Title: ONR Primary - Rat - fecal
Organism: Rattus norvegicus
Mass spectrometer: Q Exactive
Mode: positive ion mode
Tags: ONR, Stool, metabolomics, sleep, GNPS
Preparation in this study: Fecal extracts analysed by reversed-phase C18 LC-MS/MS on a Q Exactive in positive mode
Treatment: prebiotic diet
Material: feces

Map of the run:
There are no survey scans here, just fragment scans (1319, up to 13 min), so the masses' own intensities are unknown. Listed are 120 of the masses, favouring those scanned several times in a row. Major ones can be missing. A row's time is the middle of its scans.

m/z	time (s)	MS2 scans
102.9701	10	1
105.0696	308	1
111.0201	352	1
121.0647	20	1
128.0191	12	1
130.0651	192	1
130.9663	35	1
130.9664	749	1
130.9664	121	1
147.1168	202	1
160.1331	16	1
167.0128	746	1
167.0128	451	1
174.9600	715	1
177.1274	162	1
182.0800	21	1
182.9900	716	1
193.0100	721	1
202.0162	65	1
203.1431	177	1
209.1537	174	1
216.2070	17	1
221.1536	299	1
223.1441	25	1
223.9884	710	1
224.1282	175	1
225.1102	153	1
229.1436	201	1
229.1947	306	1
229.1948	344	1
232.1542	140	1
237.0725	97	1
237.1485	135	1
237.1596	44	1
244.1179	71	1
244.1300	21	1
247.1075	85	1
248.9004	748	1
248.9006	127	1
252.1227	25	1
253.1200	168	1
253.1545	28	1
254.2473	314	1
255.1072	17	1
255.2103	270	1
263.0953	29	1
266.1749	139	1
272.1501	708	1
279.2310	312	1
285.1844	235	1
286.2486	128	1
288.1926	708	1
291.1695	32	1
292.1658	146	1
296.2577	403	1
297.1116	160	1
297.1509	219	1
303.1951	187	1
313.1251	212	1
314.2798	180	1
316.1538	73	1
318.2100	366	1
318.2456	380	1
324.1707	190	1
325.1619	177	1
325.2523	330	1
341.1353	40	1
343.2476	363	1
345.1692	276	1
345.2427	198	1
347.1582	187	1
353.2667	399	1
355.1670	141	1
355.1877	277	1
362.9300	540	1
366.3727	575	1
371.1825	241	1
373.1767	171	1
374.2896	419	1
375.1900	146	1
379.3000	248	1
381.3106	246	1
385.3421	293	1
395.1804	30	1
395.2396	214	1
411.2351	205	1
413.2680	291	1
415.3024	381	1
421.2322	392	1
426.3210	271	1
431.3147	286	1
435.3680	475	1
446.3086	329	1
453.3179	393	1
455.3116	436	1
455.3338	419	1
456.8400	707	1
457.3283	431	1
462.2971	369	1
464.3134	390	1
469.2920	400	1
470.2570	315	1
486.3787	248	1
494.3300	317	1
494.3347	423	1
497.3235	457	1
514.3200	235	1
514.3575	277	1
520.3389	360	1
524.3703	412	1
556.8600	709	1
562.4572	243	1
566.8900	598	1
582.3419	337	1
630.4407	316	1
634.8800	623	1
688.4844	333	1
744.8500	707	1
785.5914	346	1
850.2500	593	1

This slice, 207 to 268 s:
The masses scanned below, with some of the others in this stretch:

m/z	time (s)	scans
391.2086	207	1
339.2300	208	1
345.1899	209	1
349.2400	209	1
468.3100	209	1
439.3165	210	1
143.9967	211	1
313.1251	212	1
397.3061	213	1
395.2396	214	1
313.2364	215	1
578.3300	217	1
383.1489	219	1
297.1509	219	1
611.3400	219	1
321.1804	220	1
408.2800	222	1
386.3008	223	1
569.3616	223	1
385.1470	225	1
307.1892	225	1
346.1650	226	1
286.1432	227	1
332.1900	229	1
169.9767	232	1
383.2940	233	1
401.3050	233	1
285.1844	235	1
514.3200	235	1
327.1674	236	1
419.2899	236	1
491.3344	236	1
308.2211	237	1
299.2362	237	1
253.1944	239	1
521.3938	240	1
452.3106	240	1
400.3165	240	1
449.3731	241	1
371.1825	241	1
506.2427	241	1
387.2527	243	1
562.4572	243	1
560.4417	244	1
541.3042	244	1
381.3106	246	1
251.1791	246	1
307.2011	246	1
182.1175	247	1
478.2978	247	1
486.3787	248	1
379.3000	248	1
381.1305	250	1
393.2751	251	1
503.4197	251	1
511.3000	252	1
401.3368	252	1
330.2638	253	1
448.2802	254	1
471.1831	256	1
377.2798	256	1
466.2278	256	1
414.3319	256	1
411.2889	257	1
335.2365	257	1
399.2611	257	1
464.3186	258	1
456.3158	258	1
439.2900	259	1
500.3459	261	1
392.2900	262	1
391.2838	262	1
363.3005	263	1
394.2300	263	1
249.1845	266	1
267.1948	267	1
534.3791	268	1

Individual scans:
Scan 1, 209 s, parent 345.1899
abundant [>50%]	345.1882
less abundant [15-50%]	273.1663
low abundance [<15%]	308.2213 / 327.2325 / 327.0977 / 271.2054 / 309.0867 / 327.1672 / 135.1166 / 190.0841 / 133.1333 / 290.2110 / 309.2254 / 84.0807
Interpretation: Low-mass fragments fit 135.1166 C10H15+, 133.1333 C6H17N2O+, 84.0807 C5H10N+.

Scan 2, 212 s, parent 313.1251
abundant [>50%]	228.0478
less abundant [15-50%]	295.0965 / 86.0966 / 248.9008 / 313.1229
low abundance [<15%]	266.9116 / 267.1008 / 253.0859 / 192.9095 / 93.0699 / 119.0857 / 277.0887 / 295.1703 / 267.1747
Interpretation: Low-mass fragments fit 119.0857 C9H11+, 93.0699 C7H9+, 86.0966 C5H12N+. Commonly read as 86.0966 (leucine or isoleucine immonium), though other structures fit.

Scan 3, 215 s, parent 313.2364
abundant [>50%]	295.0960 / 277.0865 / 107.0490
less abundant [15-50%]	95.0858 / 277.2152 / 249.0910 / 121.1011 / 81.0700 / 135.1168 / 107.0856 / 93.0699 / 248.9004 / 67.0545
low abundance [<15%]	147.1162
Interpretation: The ion is C18H33O4+. Estimated probability 1.00.
Peak assignments:
  277.2152 = C18H29O2+ loss of 2 H2O
  147.1162 = C11H15+
  135.1168 = C10H15+
  121.1011 = C9H13+
  107.0856 = C8H11+
  107.0490 = C7H7O+
  95.0858 = C7H11+
  93.0699 = C7H9+
  81.0700 = C6H9+
  67.0545 = C5H7+

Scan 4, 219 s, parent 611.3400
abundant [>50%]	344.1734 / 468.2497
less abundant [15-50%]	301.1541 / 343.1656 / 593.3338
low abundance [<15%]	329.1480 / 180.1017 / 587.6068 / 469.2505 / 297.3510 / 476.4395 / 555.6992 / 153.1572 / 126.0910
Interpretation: Ion C33H47N4O7+, likely [M+H]+ of C33H46N4O7; structure open. Estimated probability 0.93. Class: Tetrapyrroles and derivatives.
Peak assignments:
  593.3338 = C33H45N4O6+ loss of H2O
  468.2497 = C26H34N3O5+
  344.1734 = C19H24N2O4+•
  343.1656 = C19H23N2O4+
  301.1541 = C17H21N2O3+
  180.1017 = C10H14NO2+
  126.0910 = C7H12NO+

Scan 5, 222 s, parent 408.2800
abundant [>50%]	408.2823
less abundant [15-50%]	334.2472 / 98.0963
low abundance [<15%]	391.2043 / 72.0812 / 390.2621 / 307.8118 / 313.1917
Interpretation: Low-mass fragments fit 98.0963 C6H12N+, 72.0812 C4H10N+.

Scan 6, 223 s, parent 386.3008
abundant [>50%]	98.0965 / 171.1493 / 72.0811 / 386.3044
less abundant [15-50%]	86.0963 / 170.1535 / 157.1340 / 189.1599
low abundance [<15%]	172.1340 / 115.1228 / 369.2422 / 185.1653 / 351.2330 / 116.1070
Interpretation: Tentative formulas, best first: C20H40N3O4+ 0.54. If right, neutral C20H39N3O4, [M+H]+. If C20H40N3O4+: peaks explained: 189.1599 C9H21N2O2+, 185.1653 C10H21N2O+, 172.1340 C9H18NO2+, 171.1493 C9H19N2O+, 170.1535 C10H20NO+, 157.1340 C8H17N2O+, 116.1070 C6H14NO+, 115.1228 C6H15N2+, 98.0965 C6H12N+, 86.0963 C5H12N+, 72.0811 C4H10N+.

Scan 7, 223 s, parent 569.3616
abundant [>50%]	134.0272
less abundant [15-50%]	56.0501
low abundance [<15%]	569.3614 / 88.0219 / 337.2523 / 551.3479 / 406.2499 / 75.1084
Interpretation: Ion C30H53N2O6S+, likely [M+H]+ of C30H52N2O6S; structure open. Estimated probability 0.95. Class: Steroids and steroid derivatives.
Peak assignments:
  569.3614 = precursor
  337.2523 = C16H37N2O3S+
  134.0272 = C4H8NO2S+
  88.0219 = C3H6NS+
  56.0501 = C3H6N+

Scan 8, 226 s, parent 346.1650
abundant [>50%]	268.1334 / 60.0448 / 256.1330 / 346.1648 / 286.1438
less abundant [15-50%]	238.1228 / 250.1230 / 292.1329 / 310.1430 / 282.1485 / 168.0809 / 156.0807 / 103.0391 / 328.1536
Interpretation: Ion C19H24NO5+, likely [M+H]+ of C19H23NO5; structure open. Estimated probability 0.72.
Peak assignments:
  346.1648 = precursor
  328.1536 = C19H22NO4+ loss of H2O
  310.1430 = C19H20NO3+ loss of 2 H2O
  292.1329 = C19H18NO2+ loss of 3 H2O
  286.1438 = C17H20NO3+ loss of C2H4O2
  282.1485 = C18H20NO2+ loss of CH2O2 + H2O
  268.1334 = C17H18NO2+ loss of C2H6O3
  256.1330 = C16H18NO2+ loss of C3H6O3
  250.1230 = C17H16NO+
  238.1228 = C16H16NO+
  168.0809 = C12H10N+
  156.0807 = C11H10N+
  103.0391 = C4H7O3+
  60.0448 = C2H6NO+

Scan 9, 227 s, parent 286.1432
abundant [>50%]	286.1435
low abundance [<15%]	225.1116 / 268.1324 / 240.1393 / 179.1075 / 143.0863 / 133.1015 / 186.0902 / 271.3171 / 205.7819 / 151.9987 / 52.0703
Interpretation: The ion is C17H20NO3+.

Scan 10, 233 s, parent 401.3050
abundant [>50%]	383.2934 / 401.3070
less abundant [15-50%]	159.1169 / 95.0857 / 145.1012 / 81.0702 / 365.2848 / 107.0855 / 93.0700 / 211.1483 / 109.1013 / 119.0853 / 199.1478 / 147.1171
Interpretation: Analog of Alfaxalone (CC(=O)C1CCC2C3CCC4CC(O)CCC4(C)C3C(=O)CC12C); mass difference +68.0626, +C5H8. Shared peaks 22, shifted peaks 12. That gives C26H40O3 ([M+H]+). Treat the relationship as a lead only.
Peak assignments:
  401.3070 = precursor
  383.2934 = C26H39O2+ loss of H2O
  365.2848 = C26H37O+ loss of 2 H2O
  211.1483 = C16H19+
  199.1478 = C15H19+
  159.1169 = C12H15+
  147.1171 = C11H15+
  145.1012 = C11H13+
  119.0853 = C9H11+
  109.1013 = C8H13+
  107.0855 = C8H11+
  95.0857 = C7H11+
  93.0700 = C7H9+
  81.0702 = C6H9+

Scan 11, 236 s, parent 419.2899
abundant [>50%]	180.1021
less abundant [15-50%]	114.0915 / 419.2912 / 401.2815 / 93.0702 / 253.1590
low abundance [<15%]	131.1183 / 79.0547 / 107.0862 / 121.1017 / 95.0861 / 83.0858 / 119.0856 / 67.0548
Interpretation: The ion is C24H39N2O4+. Estimated probability 1.00.
Peak assignments:
  419.2912 = precursor
  401.2815 = C24H37N2O3+ loss of H2O
  180.1021 = C10H14NO2+
  131.1183 = C6H15N2O+
  121.1017 = C9H13+
  119.0856 = C9H11+
  114.0915 = C6H12NO+
  107.0862 = C8H11+
  95.0861 = C7H11+
  93.0702 = C7H9+
  83.0858 = C6H11+
  79.0547 = C6H7+
  67.0548 = C5H7+

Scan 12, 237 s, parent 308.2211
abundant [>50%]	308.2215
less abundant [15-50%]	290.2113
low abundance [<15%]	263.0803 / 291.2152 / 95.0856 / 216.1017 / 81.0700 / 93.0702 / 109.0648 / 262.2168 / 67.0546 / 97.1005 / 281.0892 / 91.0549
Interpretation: The ion is C18H30NO3+. Estimated probability 0.99.
Peak assignments:
  308.2215 = precursor
  290.2113 = C18H28NO2+ loss of H2O
  262.2168 = C17H28NO+ loss of CH2O2
  109.0648 = C7H9O+
  95.0856 = C7H11+
  93.0702 = C7H9+
  81.0700 = C6H9+

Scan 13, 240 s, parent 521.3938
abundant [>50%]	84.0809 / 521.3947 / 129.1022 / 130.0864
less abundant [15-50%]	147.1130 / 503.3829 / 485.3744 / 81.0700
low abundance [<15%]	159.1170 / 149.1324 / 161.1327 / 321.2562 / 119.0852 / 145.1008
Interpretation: Ion C30H53N2O5+, likely [M+H]+ of C30H52N2O5; structure open. Estimated probability 0.96. Class: Steroids and steroid derivatives.
Peak assignments:
  521.3947 = precursor
  503.3829 = C30H51N2O4+ loss of H2O
  485.3744 = C30H49N2O3+ loss of 2 H2O
  161.1327 = C12H17+
  159.1170 = C12H15+
  149.1324 = C11H17+
  147.1130 = C6H15N2O2+
  145.1008 = C11H13+
  130.0864 = C6H12NO2+
  129.1022 = C6H13N2O+
  119.0852 = C9H11+
  84.0809 = C5H10N+
  81.0700 = C6H9+

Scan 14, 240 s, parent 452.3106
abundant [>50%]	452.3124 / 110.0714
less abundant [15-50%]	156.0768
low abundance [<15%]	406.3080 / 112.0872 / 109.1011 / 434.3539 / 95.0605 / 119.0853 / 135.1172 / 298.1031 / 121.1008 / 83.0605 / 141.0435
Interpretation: Ion C24H42N3O5+, likely [M+H]+ of C24H41N3O5; structure open. Estimated probability 0.91. Class: Carboxylic acids and derivatives.
Candidates for C24H41N3O5 [M+H]+, with the chance of each:
  12% O=C(O)CCCCCCCCCCCCCCCCC(=O)NC(Cc1cnc[nH]1)C(=O)O (in silico)
  4% O=C(CCCCCCCC1OC1CCCCCCCCO)NC(Cc1cnc[nH]1)C(=O)O (in silico)
  84% other
Peak assignments:
  452.3124 = precursor
  406.3080 = C23H40N3O3+ loss of CH2O2
  156.0768 = C6H10N3O2+
  135.1172 = C10H15+
  121.1008 = C9H13+
  119.0853 = C9H11+
  112.0872 = C5H10N3+
  110.0714 = C5H8N3+
  109.1011 = C8H13+
  95.0605 = C5H7N2+
  83.0605 = C4H7N2+

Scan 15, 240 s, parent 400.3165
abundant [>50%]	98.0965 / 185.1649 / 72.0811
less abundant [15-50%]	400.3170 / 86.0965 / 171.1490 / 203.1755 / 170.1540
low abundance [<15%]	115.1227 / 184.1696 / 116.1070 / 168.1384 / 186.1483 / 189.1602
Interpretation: Best ion formula, uncertain: C21H42N3O4+. Estimated probability 0.59.
Peak assignments:
  400.3170 = precursor
  203.1755 = C10H23N2O2+
  189.1602 = C9H21N2O2+
  186.1483 = C10H20NO2+
  185.1649 = C10H21N2O+
  184.1696 = C11H22NO+
  171.1490 = C9H19N2O+
  170.1540 = C10H20NO+
  168.1384 = C10H18NO+
  116.1070 = C6H14NO+
  115.1227 = C6H15N2+
  98.0965 = C6H12N+
  86.0965 = C5H12N+
  72.0811 = C4H10N+

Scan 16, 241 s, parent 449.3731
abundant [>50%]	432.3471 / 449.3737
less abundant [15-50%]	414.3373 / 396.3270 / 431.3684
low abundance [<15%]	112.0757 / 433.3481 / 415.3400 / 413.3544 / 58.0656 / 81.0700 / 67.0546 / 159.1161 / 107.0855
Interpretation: Ion C27H49N2O3+, likely [M+H]+ of C27H48N2O3; structure open. Estimated probability 0.97. Class: Steroids and steroid derivatives.
Candidates for C27H48N2O3 [M+H]+, with the chance of each:
  11% CC(CCC(=O)NCCCN)C1CCC2C3CC(O)C4CC(O)CCC4(C)C3CCC12C (in silico)
  9% CC(CCC(=O)NCCCN)C1CCC2C3CCC4CC(O)CCC4(C)C3CC(O)C12C (in silico)
  80% other
Peak assignments:
  449.3737 = precursor
  432.3471 = C27H46NO3+ loss of NH3
  414.3373 = C27H44NO2+ loss of H2O + NH3
  413.3544 = C27H45N2O+ loss of 2 H2O
  396.3270 = C27H42NO+ loss of 2 H2O + NH3
  112.0757 = C6H10NO+
  58.0656 = C3H8N+

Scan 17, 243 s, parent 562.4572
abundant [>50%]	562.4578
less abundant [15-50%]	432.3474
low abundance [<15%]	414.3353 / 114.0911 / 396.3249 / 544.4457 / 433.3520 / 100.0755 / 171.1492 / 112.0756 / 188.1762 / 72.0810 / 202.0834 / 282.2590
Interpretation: Ion C33H60N3O4+, likely [M+H]+ of C33H59N3O4; structure open. Estimated probability 0.98. Class: Steroids and steroid derivatives.
Candidates for C33H59N3O4 [M+H]+, with the chance of each:
  18% CC(=O)NCCCCNCCCNC(=O)CCC(C)C1CCC2C3CCC4CC(O)CCC4(C)C3CC(O)C12C
  15% CC(=O)NCCCCNCCCNC(=O)CCC(C)C1CCC2C3CC(O)C4CC(O)CCC4(C)C3CCC12C
  11% N-acetyl-spermidine-CDCA, CC(=O)NCCCCNCCCNC(=O)CCC(C)C1CCC2C3C(O)CC4CC(O)CCC4(C)C3CCC12C
  56% other
Peak assignments:
  562.4578 = precursor
  544.4457 = C33H58N3O3+ loss of H2O
  432.3474 = C27H46NO3+
  414.3353 = C27H44NO2+
  188.1762 = C9H22N3O+
  171.1492 = C9H19N2O+
  114.0911 = C6H12NO+
  112.0756 = C6H10NO+
  100.0755 = C5H10NO+
  72.0810 = C4H10N+

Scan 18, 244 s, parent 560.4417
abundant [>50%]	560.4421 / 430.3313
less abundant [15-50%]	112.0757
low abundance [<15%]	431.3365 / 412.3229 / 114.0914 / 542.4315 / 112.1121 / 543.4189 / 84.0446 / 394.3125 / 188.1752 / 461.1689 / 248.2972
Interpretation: Ion C33H58N3O4+, likely [M+H]+ of C33H57N3O4; structure open. Estimated probability 0.73.
Candidates for C33H57N3O4 [M+H]+, with the chance of each:
  17% CC(=O)NCCCCNCCCNC(=O)CC=C(C)C1CCC2C3C(O)CC4CC(O)CCC4(C)C3CCC12C (in silico)
  83% other
Peak assignments:
  560.4421 = precursor
  542.4315 = C33H56N3O3+ loss of H2O
  430.3313 = C27H44NO3+
  412.3229 = C27H42NO2+
  114.0914 = C6H12NO+
  112.0757 = C6H10NO+

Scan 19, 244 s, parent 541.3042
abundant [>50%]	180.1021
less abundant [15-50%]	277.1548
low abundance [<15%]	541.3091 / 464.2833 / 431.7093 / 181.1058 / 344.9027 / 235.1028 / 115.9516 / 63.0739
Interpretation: Tentative formulas, best first: C26H45N4O6S+ 0.08.

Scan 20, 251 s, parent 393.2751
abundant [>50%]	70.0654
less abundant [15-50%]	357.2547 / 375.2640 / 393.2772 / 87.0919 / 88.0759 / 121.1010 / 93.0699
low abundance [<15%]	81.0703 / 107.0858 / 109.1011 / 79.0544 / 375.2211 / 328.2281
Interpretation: Ion C22H37N2O4+, likely [M+H]+ of C22H36N2O4; structure open. Estimated probability 0.83.
Peak assignments:
  393.2772 = precursor
  375.2640 = C22H35N2O3+ loss of H2O
  357.2547 = C22H33N2O2+ loss of 2 H2O
  328.2281 = C21H30NO2+
  121.1010 = C9H13+
  109.1011 = C8H13+
  107.0858 = C8H11+
  93.0699 = C7H9+
  88.0759 = C4H10NO+
  87.0919 = C4H11N2+
  81.0703 = C6H9+
  79.0544 = C6H7+
  70.0654 = C4H8N+

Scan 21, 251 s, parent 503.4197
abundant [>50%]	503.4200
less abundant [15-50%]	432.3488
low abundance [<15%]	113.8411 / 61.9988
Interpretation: Best ion formula, uncertain: C31H55N2O3+. This scan alone may not settle the call. Estimated probability 0.71.
Candidates for C31H54N2O3 [M+H]+, with the chance of each:
  21% CC(CCC(=O)NCCCN1CCCC1)C1CCC2C3C(O)CC4CC(O)CCC4(C)C3CCC12C
  5% COC(=O)CCC(C)C1CCC2C3CCC4CC(NCCN5CCCC5)CCC4(C)C3CC(O)C12C
  74% other
Peak assignments:
  503.4200 = precursor
  432.3488 = C27H46NO3+ loss of C4H9N

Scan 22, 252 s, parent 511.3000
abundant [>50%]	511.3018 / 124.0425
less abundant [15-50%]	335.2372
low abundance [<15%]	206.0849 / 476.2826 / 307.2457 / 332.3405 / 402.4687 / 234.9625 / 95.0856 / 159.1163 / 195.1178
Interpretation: Low-mass fragments fit 159.1163 C12H15+, 95.0856 C7H11+.

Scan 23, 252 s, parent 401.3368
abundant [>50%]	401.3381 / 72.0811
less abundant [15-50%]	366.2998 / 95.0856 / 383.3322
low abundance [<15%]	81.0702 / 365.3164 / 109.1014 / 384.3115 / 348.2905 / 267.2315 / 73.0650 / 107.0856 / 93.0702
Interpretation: Ion C22H45N2O4+, likely [M+H]+ of C22H44N2O4; structure open. Estimated probability 0.96.
Peak assignments:
  401.3381 = precursor
  384.3115 = C22H42NO4+ loss of NH3
  366.2998 = C22H40NO3+ loss of H2O + NH3
  365.3164 = C22H41N2O2+ loss of 2 H2O
  348.2905 = C22H38NO2+ loss of 2 H2O + NH3
  267.2315 = C17H31O2+
  109.1014 = C8H13+
  107.0856 = C8H11+
  95.0856 = C7H11+
  93.0702 = C7H9+
  81.0702 = C6H9+
  73.0650 = C4H9O+
  72.0811 = C4H10N+

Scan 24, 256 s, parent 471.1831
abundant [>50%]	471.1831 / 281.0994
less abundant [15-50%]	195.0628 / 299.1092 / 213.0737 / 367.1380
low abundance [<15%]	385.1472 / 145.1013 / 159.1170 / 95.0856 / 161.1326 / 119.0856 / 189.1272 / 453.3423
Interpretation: Ion C20H32NaO11+, likely [M+Na]+ of C20H32O11; structure open. This ion alone may not settle the call. Estimated probability 0.73.
Peak assignments:
  471.1831 = precursor
  385.1472 = C16H26NaO9+ loss of C4H6O2
  299.1092 = C12H20NaO7+
  281.0994 = C12H18NaO6+
  213.0737 = C8H14NaO5+
  195.0628 = C8H12NaO4+
  189.1272 = C13H17O+
  161.1326 = C12H17+
  159.1170 = C12H15+
  145.1013 = C11H13+
  119.0856 = C9H11+
  95.0856 = C7H11+

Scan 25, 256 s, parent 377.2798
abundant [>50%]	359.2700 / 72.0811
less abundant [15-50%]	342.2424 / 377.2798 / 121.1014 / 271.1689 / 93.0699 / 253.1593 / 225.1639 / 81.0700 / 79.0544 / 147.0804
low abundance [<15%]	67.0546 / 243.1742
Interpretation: Ion C22H37N2O3+, likely [M+H]+ of C22H36N2O3; structure open. Estimated probability 0.94.
Peak assignments:
  377.2798 = precursor
  359.2700 = C22H35N2O2+ loss of H2O
  342.2424 = C22H32NO2+ loss of H2O + NH3
  243.1742 = C17H23O+
  147.0804 = C10H11O+
  121.1014 = C9H13+
  93.0699 = C7H9+
  81.0700 = C6H9+
  79.0544 = C6H7+
  72.0811 = C4H10N+
  67.0546 = C5H7+

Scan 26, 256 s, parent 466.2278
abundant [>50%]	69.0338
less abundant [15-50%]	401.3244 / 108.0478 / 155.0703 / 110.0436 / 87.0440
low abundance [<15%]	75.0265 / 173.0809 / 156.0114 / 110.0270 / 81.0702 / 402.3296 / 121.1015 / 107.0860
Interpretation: Appears at about the same time as scan 24, and the two masses fit one molecule, C20H32O11, as [M+Na]+ there and [M+NH4]+ here. [M+NH4]+ of C20H32O11; best candidate, uncertain: CC(O)CC(=O)OC(C)CC(=O)OC(C)CC(=O)OC(C)CC(=O)OC(C)CC(=O)O. Estimated probability 0.62. Class: Carboxylic acids and derivatives. This scan alone may not settle the call.
Candidates for C20H32O11 [M+NH4]+, with the chance of each:
  62% CC(O)CC(=O)OC(C)CC(=O)OC(C)CC(=O)OC(C)CC(=O)OC(C)CC(=O)O
  38% other
Peak assignments:
  173.0809 = C8H13O4+
  155.0703 = C8H11O3+
  121.1015 = C9H13+
  107.0860 = C8H11+
  87.0440 = C4H7O2+
  81.0702 = C6H9+
  69.0338 = C4H5O+

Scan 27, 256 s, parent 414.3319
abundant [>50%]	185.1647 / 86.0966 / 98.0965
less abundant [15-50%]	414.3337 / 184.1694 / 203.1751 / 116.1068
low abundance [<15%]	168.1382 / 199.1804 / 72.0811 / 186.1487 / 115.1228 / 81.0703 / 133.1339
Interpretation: Ion C22H44N3O4+, likely [M+H]+ of C22H43N3O4; structure open. Estimated probability 0.83. Class: Carboxylic acids and derivatives.
Peak assignments:
  414.3337 = precursor
  203.1751 = C10H23N2O2+
  199.1804 = C11H23N2O+
  186.1487 = C10H20NO2+
  185.1647 = C10H21N2O+
  184.1694 = C11H22NO+
  168.1382 = C10H18NO+
  133.1339 = C6H17N2O+
  116.1068 = C6H14NO+
  115.1228 = C6H15N2+
  98.0965 = C6H12N+
  86.0966 = C5H12N+
  81.0703 = C6H9+
  72.0811 = C4H10N+

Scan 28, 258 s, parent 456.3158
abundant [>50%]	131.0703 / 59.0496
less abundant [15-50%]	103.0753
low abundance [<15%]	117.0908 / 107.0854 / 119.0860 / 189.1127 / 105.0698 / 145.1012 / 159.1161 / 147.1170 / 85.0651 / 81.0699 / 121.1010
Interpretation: Ion C21H46NO9+, likely [M+NH4]+ of C21H42O9; structure open. Estimated probability 0.99. Class: Organooxygen compounds.
Candidates for C21H42O9 [M+NH4]+, with the chance of each:
  15% CC(O)COC(C)COC(C)COC(C)COC(C)COC(C)COC(C)C(=O)O (in silico)
  5% CC(O)COC(C)COC(C)COC(C)COC(C)COC(C)COCCC(=O)O
  80% other
Peak assignments:
  131.0703 = C6H11O3+
  103.0753 = C5H11O2+
  59.0496 = C3H7O+

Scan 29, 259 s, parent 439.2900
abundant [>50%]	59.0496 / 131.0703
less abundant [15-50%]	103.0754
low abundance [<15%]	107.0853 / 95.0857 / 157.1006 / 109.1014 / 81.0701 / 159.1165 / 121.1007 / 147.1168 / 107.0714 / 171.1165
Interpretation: Appears at about the same time as scan 28, and together they fit one molecule, C21H42O9, as [M+NH4]+ there and [M+H]+ here. So this ion is probably C21H43O9+.
Candidates for C21H42O9 [M+H]+, with the chance of each:
  17% CC(O)COC(C)COC(C)COC(C)COC(C)COC(C)COC(C)C(=O)O (in silico)
  8% CC(O)COC(C)COC(C)COC(C)COC(C)COC(C)COCCC(=O)O
  75% other
Peak assignments:
  171.1165 = C13H15+
  159.1165 = C12H15+
  157.1006 = C12H13+
  147.1168 = C11H15+
  131.0703 = C6H11O3+
  121.1007 = C9H13+
  109.1014 = C8H13+
  107.0853 = C8H11+
  103.0754 = C5H11O2+
  95.0857 = C7H11+
  81.0701 = C6H9+
  59.0496 = C3H7O+

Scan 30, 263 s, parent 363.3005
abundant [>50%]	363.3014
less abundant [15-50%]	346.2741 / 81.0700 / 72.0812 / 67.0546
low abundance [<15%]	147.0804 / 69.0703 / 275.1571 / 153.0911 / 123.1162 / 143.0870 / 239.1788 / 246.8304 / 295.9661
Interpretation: Best ion formula, uncertain: C22H39N2O2+. Estimated probability 0.88.
Peak assignments:
  363.3014 = precursor
  346.2741 = C22H36NO2+ loss of NH3
  153.0911 = C9H13O2+
  147.0804 = C10H11O+
  123.1162 = C9H15+
  81.0700 = C6H9+
  72.0812 = C4H10N+
  69.0703 = C5H9+
  67.0546 = C5H7+

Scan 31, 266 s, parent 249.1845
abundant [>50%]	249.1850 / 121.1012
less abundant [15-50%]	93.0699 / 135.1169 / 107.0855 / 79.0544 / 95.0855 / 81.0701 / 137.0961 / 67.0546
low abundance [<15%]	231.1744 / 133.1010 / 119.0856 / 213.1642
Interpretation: The ion is C16H25O2+. Estimated probability 1.00.
Peak assignments:
  249.1850 = precursor
  231.1744 = C16H23O+ loss of H2O
  213.1642 = C16H21+ loss of 2 H2O
  137.0961 = C9H13O+
  135.1169 = C10H15+
  133.1010 = C10H13+
  121.1012 = C9H13+
  119.0856 = C9H11+
  107.0855 = C8H11+
  95.0855 = C7H11+
  93.0699 = C7H9+
  81.0701 = C6H9+
  79.0544 = C6H7+
  67.0546 = C5H7+

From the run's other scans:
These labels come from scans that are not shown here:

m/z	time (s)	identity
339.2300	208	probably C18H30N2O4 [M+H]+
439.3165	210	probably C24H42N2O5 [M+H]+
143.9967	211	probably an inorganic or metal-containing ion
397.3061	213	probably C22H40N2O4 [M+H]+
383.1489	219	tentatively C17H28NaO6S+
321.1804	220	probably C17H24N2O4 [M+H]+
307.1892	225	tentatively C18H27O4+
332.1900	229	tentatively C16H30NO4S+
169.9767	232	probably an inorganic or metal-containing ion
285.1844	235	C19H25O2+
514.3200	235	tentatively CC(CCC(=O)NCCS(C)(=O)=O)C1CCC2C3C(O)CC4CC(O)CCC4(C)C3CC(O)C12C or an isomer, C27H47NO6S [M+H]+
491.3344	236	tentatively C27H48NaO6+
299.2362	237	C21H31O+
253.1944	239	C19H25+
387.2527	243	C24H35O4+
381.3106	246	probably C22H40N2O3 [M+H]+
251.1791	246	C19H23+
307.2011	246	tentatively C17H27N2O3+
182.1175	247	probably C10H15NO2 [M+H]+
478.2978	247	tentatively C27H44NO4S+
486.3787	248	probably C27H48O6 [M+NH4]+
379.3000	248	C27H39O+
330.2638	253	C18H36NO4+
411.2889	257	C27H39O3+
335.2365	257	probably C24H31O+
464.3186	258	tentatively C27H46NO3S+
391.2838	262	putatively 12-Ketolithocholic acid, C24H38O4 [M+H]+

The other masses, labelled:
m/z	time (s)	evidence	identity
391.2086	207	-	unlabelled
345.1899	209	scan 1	unlabelled
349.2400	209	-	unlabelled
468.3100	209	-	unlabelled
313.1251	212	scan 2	unlabelled
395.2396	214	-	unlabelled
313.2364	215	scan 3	C18H33O4+
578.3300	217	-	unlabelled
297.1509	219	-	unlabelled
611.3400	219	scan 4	probably C33H46N4O7 [M+H]+
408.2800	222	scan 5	unlabelled
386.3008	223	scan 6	unlabelled
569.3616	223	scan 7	probably C30H52N2O6S [M+H]+
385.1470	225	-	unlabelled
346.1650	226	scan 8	probably C19H23NO5 [M+H]+
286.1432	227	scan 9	probably C17H20NO3+
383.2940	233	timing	probably [M+H-H2O]+ of the molecule that gives 401.3050 (C26H40O3)
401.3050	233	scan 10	probably C26H40O3 [M+H]+
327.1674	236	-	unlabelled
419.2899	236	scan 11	C24H39N2O4+
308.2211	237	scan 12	C18H30NO3+
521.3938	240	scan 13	probably C30H52N2O5 [M+H]+
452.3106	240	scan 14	probably C24H41N3O5 [M+H]+
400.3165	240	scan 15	tentatively C21H42N3O4+
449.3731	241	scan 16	probably C27H48N2O3 [M+H]+
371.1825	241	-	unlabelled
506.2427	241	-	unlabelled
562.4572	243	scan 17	probably C33H59N3O4 [M+H]+
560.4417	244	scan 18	probably C33H57N3O4 [M+H]+
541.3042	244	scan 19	unlabelled
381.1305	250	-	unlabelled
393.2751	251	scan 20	probably C22H36N2O4 [M+H]+
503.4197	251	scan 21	tentatively C31H55N2O3+
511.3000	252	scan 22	unlabelled
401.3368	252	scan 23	probably C22H44N2O4 [M+H]+
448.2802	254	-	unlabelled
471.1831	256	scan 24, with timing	probably [M+Na]+ of the molecule that gives 466.2278 (C20H32O11)
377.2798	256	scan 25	probably C22H36N2O3 [M+H]+
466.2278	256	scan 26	tentatively CC(O)CC(=O)OC(C)CC(=O)OC(C)CC(=O)OC(C)CC(=O)OC(C)CC(=O)O, C20H32O11 [M+NH4]+
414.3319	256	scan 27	probably C22H43N3O4 [M+H]+
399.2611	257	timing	probably [M+Na]+ of the molecule that gives 377.2798 (C22H36N2O3)
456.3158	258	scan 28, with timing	probably [M+NH4]+ of the molecule that gives 439.2900 (C21H42O9)
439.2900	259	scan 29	probably C21H42O9 [M+H]+
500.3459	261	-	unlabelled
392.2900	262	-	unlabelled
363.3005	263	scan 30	tentatively C22H39N2O2+
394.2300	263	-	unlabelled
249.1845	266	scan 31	C16H25O2+
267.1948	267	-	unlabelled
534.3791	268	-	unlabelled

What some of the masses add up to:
- At 233 s, 2 masses probably come from one molecule, C26H40O3: 401.3050 [M+H]+ and 383.2940 [M+H-H2O]+.
- At 256 s, 2 masses probably come from one molecule, C22H36N2O3: 377.2798 [M+H]+ and 399.2611 [M+Na]+.
- At 256 s, 2 masses probably come from one molecule, tentatively CC(O)CC(=O)OC(C)CC(=O)OC(C)CC(=O)OC(C)CC(=O)OC(C)CC(=O)O (C20H32O11): 466.2278 [M+NH4]+ and 471.1831 [M+Na]+.
- At 259 s, 2 masses probably come from one molecule, C21H42O9: 439.2900 [M+H]+ and 456.3158 [M+NH4]+.